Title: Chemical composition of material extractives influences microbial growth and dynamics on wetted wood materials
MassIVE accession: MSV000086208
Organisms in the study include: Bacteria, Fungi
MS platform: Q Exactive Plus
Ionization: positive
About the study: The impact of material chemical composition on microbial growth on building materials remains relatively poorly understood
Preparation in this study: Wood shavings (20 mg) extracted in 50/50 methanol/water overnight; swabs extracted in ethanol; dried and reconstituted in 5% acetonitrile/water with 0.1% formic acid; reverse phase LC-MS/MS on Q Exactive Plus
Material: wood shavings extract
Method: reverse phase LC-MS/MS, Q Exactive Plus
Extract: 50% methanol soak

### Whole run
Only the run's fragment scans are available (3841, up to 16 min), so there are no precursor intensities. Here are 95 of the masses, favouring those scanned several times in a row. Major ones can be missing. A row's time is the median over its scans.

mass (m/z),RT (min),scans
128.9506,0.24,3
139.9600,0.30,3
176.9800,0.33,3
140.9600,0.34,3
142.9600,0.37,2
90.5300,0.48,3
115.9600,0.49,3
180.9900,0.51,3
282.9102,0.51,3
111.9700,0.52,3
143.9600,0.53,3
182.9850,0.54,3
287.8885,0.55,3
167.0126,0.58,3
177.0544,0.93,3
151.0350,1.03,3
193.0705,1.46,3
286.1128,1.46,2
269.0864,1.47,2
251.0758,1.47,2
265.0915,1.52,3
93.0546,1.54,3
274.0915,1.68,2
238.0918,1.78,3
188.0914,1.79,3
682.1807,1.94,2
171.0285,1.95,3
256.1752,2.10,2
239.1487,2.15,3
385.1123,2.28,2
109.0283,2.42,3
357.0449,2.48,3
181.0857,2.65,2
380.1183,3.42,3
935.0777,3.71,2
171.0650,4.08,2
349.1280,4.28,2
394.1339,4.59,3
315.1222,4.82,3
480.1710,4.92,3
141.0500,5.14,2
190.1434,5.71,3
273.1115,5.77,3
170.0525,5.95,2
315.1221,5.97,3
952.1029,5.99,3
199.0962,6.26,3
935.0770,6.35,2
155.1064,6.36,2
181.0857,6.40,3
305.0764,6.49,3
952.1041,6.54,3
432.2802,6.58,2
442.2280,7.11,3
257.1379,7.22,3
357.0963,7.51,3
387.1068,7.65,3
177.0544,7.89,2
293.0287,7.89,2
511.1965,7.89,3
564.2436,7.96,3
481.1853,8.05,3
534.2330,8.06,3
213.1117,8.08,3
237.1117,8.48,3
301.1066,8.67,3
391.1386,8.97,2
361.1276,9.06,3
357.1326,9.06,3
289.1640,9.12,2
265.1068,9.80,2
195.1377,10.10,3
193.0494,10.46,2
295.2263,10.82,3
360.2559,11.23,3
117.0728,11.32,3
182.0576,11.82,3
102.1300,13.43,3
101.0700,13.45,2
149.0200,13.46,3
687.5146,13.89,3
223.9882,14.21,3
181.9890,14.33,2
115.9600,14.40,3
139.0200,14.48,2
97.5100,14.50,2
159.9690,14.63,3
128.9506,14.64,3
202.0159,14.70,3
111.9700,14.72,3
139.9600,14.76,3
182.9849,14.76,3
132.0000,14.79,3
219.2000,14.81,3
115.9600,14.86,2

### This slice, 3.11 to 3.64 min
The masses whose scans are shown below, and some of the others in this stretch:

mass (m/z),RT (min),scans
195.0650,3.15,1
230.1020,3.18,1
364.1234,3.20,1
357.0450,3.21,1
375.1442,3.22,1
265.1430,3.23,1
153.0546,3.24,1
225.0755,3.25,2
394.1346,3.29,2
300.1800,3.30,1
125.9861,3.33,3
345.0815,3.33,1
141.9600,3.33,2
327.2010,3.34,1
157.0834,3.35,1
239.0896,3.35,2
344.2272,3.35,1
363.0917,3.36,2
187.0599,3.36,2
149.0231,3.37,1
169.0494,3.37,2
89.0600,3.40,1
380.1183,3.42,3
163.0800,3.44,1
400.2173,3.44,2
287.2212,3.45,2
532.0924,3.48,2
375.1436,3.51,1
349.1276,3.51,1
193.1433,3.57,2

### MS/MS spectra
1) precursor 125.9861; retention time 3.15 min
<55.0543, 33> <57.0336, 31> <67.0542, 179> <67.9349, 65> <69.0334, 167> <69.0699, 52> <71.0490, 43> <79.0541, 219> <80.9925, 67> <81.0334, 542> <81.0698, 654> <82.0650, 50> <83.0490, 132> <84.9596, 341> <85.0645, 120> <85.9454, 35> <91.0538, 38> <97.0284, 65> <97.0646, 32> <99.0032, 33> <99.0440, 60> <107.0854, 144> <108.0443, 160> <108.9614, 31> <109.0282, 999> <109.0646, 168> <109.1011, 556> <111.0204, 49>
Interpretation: Unknown.

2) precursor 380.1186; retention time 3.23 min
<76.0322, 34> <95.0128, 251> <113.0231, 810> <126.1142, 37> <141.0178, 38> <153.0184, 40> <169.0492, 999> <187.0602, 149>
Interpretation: The ion is C14H22NO11+. (p = 1.00). Class: Organooxygen compounds.
Annotated peaks:
  95.0128 C5H3O2+
  113.0231 C5H5O3+
  169.0492 C8H9O4+
  187.0602 C8H11O5+

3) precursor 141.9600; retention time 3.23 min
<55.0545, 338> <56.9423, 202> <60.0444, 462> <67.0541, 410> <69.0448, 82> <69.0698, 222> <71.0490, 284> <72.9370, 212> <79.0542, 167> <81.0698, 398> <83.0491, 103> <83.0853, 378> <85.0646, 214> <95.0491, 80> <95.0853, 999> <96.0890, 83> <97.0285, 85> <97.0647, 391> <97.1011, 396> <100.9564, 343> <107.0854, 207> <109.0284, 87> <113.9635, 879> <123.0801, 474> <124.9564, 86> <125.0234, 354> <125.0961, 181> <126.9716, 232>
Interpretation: Not annotated.

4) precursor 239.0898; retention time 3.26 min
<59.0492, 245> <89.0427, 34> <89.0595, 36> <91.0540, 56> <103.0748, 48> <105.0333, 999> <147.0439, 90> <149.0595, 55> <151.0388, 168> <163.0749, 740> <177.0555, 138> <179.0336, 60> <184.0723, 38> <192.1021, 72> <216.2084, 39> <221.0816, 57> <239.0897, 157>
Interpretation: Tentative composition C10H16NaO5+. This ion alone may not settle the call. (p = 0.78).
Annotated peaks:
  59.0492 C3H7O+
  91.0540 C7H7+
  103.0748 C5H11O2+
  105.0333 C7H5O+
  147.0439 C9H7O2+
  149.0595 C9H9O2+
  151.0388 C8H7O3+
  163.0749 C10H11O2+
  239.0897 C10H16NaO5+ precursor

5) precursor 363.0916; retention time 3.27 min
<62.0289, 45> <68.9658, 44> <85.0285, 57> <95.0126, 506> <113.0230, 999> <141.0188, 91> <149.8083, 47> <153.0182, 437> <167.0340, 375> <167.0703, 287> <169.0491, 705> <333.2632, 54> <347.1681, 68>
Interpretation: Tentative composition C14H19O11+. (p = 0.59).
Annotated peaks:
  85.0285 C4H5O2+
  95.0126 C5H3O2+
  113.0230 C5H5O3+
  141.0188 C6H5O4+
  153.0182 C7H5O4+
  167.0340 C8H7O4+
  167.0703 C9H11O3+
  169.0491 C8H9O4+

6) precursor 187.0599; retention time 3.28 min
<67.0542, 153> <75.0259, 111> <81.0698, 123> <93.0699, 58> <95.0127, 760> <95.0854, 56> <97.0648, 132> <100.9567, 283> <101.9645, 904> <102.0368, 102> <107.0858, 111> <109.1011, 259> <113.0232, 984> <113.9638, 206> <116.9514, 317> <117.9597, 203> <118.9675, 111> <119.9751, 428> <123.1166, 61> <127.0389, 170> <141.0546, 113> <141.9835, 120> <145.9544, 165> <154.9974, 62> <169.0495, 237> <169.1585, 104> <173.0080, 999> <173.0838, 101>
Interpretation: C8H11O5+; most likely C8H10O5 as [M+H]+. No structure assigned. Much of the strong signal is not assigned to this ion.

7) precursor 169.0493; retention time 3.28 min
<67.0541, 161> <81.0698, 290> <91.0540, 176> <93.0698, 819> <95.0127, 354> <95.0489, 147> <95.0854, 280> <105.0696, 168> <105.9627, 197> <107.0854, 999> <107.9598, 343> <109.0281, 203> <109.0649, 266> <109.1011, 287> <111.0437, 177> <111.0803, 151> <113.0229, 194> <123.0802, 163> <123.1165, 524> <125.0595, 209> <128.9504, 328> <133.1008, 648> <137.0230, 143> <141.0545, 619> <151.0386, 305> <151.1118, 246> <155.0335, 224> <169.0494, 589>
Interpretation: C8H9O4+; most likely C8H8O4 as [M+H]+. No structure assigned. (p = 0.95).
Annotated peaks:
  67.0541 C5H7+
  81.0698 C6H9+ (loss of C2O4)
  91.0540 C7H7+ (loss of CH2O4)
  95.0127 C5H3O2+ (loss of C3H6O2)
  95.0489 C6H7O+ (loss of C2H2O3)
  109.0281 C6H5O2+ (loss of C2H4O2)
  111.0437 C6H7O2+ (loss of C2H2O2)
  113.0229 C5H5O3+ (loss of C3H4O)
  125.0595 C7H9O2+ (loss of CO2)
  137.0230 C7H5O3+ (loss of CH4O)
  141.0545 C7H9O3+ (loss of CO)
  151.0386 C8H7O3+ (loss of H2O)
  155.0335 C7H7O4+ (loss of CH2)
  169.0494 C8H9O4+ precursor
Chance of each structure for C8H8O4 [M+H]+:
  2,6-Dimethoxyquinone, COC1=CC(=O)C=C(OC)C1=O, p=0.16
  2,5-Dimethoxy-1,4-benzoquinone, COC1=CC(=O)C(OC)=CC1=O, p=0.10
  4,5-dimethoxycyclohexa-3,5-diene-1,2-dione, COC1=CC(=O)C(=O)C=C1OC, p=0.04
  3,5-dimethoxycyclohexa-3,5-diene-1,2-dione, COC1=CC(=O)C(=O)C(OC)=C1, p=0.04
  none of these, p=0.66

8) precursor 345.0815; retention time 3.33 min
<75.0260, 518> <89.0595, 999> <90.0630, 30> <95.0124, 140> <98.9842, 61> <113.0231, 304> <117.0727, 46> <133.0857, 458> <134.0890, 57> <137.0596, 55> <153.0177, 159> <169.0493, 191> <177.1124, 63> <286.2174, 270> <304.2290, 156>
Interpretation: Tentative composition C14H17O10+. (p = 0.68).
Annotated peaks:
  89.0595 C4H9O2+
  95.0124 C5H3O2+
  113.0231 C5H5O3+
  133.0857 C6H13O3+
  137.0596 C8H9O2+
  153.0177 C7H5O4+
  169.0493 C8H9O4+
Chance of each structure for C14H16O10 [M+H]+:
  Theogallin, O=C(OC1CC(O)(C(=O)O)CC(O)C1O)c1cc(O)c(O)c(O)c1, p=0.15
  none of these, p=0.85

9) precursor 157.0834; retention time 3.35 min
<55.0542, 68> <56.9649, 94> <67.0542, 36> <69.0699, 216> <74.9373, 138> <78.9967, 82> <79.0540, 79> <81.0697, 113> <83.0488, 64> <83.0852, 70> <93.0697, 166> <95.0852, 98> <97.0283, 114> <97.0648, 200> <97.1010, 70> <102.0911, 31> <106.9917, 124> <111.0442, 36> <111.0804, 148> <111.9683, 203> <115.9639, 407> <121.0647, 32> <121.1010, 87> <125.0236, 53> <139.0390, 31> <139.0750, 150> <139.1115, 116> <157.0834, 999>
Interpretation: Tentative composition C6H14NaO3+. This ion alone may not settle the call.

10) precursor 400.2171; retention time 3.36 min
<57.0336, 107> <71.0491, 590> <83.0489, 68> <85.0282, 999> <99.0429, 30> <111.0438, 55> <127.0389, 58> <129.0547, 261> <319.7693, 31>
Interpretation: C16H34NO10+; most likely C16H30O10 as [M+NH4]+. No structure assigned. (p = 0.97).
Annotated peaks:
  57.0336 C3H5O+
  71.0491 C4H7O+
  83.0489 C5H7O+
  85.0282 C4H5O2+
  111.0438 C6H7O2+
  127.0389 C6H7O3+
  129.0547 C6H9O3+
Chance of each structure for C16H30O10 [M+NH4]+:
  CCCCOC1OC(COC2OC(C)C(O)C(O)C2O)C(O)C(O)C1O (in silico), p=0.08
  CC1OC(OCC2OC(OC(C)(C)C)C(O)C(O)C2O)C(O)C(O)C1O, p=0.06
  CCCCOC1OC(CO)C(O)C(O)C1OC1OC(C)C(O)C(O)C1O (in silico), p=0.04
  CCC(C)OC1OC(COC2OC(C)C(O)C(O)C2O)C(O)C(O)C1O (in silico), p=0.03
  none of these, p=0.79

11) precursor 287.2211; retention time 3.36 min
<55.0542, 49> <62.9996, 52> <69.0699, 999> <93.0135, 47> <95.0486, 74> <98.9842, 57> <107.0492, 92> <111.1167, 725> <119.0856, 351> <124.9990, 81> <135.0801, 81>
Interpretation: Tentatively 2,2,4-Trimethyl-1,3-pentadienol diisobutyrate, CC(C)C(=O)OCC(C)(C)C(OC(=O)C(C)C)C(C)C (C16H30O4, [M+H]+). (p = 0.58). Class: Carboxylic acids and derivatives.
Annotated peaks:
  55.0542 C4H7+
  69.0699 C5H9+
  95.0486 C6H7O+
  107.0492 C7H7O+
  111.1167 C8H15+
  119.0856 C9H11+
  135.0801 C9H11O+
Chance of each structure for C16H30O4 [M+H]+:
  2,2,4-Trimethyl-1,3-pentadienol diisobutyrate, CC(C)C(=O)OCC(C)(C)C(OC(=O)C(C)C)C(C)C, p=0.58
  none of these, p=0.42

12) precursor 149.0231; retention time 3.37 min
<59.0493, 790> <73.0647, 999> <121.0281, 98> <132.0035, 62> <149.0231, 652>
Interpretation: Tentative composition C8H5O3+. This scan alone may not settle the call. Much of the strong signal is not assigned to this ion.

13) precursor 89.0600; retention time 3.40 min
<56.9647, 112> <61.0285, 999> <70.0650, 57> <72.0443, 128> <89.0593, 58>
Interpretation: The ion is C4H9O2+. Possibly formed in the source. (p = 0.98).
Annotated peaks:
  61.0285 C2H5O2+ (loss of C2H4)
  89.0593 C4H9O2+ precursor

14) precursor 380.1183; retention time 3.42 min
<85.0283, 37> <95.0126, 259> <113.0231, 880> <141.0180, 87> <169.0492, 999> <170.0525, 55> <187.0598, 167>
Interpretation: The ion is C14H22NO11+. (p = 1.00). Class: Organooxygen compounds.
Annotated peaks:
  95.0126 C5H3O2+
  113.0231 C5H5O3+
  141.0180 C6H5O4+
  169.0492 C8H9O4+
  187.0598 C8H11O5+

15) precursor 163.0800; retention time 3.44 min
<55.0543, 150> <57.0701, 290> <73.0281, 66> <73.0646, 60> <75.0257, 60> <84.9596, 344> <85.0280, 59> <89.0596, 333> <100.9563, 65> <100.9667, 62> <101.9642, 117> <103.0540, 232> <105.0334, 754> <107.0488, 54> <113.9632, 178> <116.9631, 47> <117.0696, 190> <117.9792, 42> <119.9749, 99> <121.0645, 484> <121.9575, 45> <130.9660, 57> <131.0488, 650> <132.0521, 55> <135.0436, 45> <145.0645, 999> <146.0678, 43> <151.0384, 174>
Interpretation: Fragments with one fitting formula: 89.0596 C4H9O2+, 73.0281 C3H5O2+, 57.0701 C4H9+, 55.0543 C4H7+. Often a marker: 89.0596 (polyethylene glycol unit); isomers are possible.

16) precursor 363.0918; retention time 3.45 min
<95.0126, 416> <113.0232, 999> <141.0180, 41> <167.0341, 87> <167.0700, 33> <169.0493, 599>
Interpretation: Tentative composition C14H19O11+. (p = 0.59).
Annotated peaks:
  95.0126 C5H3O2+
  113.0232 C5H5O3+
  141.0180 C6H5O4+
  167.0341 C8H7O4+
  169.0493 C8H9O4+

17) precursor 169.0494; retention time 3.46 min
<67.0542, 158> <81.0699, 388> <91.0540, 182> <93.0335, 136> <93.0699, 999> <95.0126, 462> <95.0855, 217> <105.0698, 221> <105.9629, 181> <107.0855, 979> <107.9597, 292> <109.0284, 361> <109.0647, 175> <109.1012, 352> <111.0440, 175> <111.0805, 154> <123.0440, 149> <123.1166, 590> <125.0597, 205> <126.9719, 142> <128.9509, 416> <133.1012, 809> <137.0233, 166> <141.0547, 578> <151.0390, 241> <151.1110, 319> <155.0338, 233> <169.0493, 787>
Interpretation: C8H9O4+; most likely C8H8O4 as [M+H]+. No structure assigned.

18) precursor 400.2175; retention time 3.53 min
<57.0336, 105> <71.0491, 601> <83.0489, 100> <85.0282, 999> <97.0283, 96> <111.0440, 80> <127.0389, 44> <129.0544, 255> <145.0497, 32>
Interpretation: C16H34NO10+; most likely C16H30O10 as [M+NH4]+. No structure assigned. (p = 0.98).
Annotated peaks:
  57.0336 C3H5O+
  71.0491 C4H7O+
  83.0489 C5H7O+
  85.0282 C4H5O2+
  97.0283 C5H5O2+
  111.0440 C6H7O2+
  127.0389 C6H7O3+
  129.0544 C6H9O3+
Chance of each structure for C16H30O10 [M+NH4]+:
  CCCCOC1OC(COC2OC(C)C(O)C(O)C2O)C(O)C(O)C1O (in silico), p=0.08
  CC1OC(OCC2OC(OC(C)(C)C)C(O)C(O)C2O)C(O)C(O)C1O, p=0.06
  CCCCOC1OC(CO)C(O)C(O)C1OC1OC(C)C(O)C(O)C1O (in silico), p=0.04
  CCC(C)OC1OC(COC2OC(C)C(O)C(O)C2O)C(O)C(O)C1O (in silico), p=0.03
  none of these, p=0.79

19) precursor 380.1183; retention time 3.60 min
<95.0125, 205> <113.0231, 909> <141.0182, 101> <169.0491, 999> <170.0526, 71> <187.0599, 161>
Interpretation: C14H22NO11+; most likely C14H18O11 as [M+NH4]+. No structure assigned. (p = 0.99). Class: Organooxygen compounds.
Annotated peaks:
  95.0125 C5H3O2+
  113.0231 C5H5O3+
  141.0182 C6H5O4+
  169.0491 C8H9O4+
  187.0599 C8H11O5+
Chance of each structure for C14H18O11 [M+NH4]+:
  O=C(OCC(CO)OC1OC(C(=O)O)C(O)C(O)C1O)c1ccco1 (in silico), p=0.09
  O=C(OCC(O)COC1OC(C(=O)O)C(O)C(O)C1O)c1ccco1 (in silico), p=0.05
  none of these, p=0.86

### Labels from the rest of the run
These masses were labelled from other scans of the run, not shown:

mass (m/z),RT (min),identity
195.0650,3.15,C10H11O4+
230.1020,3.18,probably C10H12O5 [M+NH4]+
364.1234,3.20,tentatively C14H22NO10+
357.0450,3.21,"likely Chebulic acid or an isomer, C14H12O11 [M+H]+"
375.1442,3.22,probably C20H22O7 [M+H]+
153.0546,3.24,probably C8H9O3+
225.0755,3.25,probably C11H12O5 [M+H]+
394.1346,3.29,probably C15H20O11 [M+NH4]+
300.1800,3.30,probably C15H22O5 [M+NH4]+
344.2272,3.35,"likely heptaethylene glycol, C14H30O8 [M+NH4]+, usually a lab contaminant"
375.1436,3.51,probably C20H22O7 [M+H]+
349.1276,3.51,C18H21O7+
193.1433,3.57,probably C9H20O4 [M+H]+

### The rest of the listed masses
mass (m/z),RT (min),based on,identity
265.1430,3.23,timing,probably [M+H-H2O]+ of the molecule that gives 300.1800 (C15H22O5)
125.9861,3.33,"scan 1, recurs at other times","unknown (perhaps background, or a peak's tail)"
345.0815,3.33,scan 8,tentatively C14H17O10+
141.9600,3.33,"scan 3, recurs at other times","unknown (perhaps background, or a peak's tail)"
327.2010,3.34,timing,"probably [M+H]+ of the molecule that gives 344.2272 (likely heptaethylene glycol), usually a lab contaminant"
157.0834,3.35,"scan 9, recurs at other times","tentatively C6H14NaO3+ (perhaps background, or a peak's tail)"
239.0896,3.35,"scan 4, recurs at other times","tentatively C10H16NaO5+ (perhaps background, or a peak's tail)"
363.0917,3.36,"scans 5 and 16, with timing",probably [M+H]+ of the molecule that gives 380.1183 (C14H18O11)
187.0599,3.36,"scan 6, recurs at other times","probably C8H10O5 [M+H]+ (the spectrum may be mixed) (perhaps background, or a peak's tail)"
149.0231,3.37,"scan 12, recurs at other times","tentatively C8H5O3+ (the spectrum may be mixed) (perhaps background, or a peak's tail)"
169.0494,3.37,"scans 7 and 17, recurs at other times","probably C8H8O4 [M+H]+ (perhaps background, or a peak's tail)"
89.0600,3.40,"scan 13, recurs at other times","C4H9O2+ (perhaps background, or a peak's tail)"
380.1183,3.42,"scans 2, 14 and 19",probably C14H18O11 [M+NH4]+
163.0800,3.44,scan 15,unknown
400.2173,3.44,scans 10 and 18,probably C16H30O10 [M+NH4]+
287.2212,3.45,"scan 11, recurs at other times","tentatively 2,2,4-Trimethyl-1,3-pentadienol diisobutyrate, C16H30O4 [M+H]+, usually a lab contaminant (perhaps background, or a peak's tail)"
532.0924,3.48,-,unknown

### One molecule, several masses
- At 3.30 min, 2 masses probably come from one molecule, C15H22O5: 300.1800 [M+NH4]+ and 265.1430 [M+H-H2O]+.
- At 3.35 min, 2 masses probably come from one molecule, likely heptaethylene glycol (C14H30O8), usually a lab contaminant: 344.2272 [M+NH4]+ and 327.2010 [M+H]+.
- At 3.42 min, 2 masses probably come from one molecule, C14H18O11: 380.1183 [M+NH4]+ and 363.0917 [M+H]+.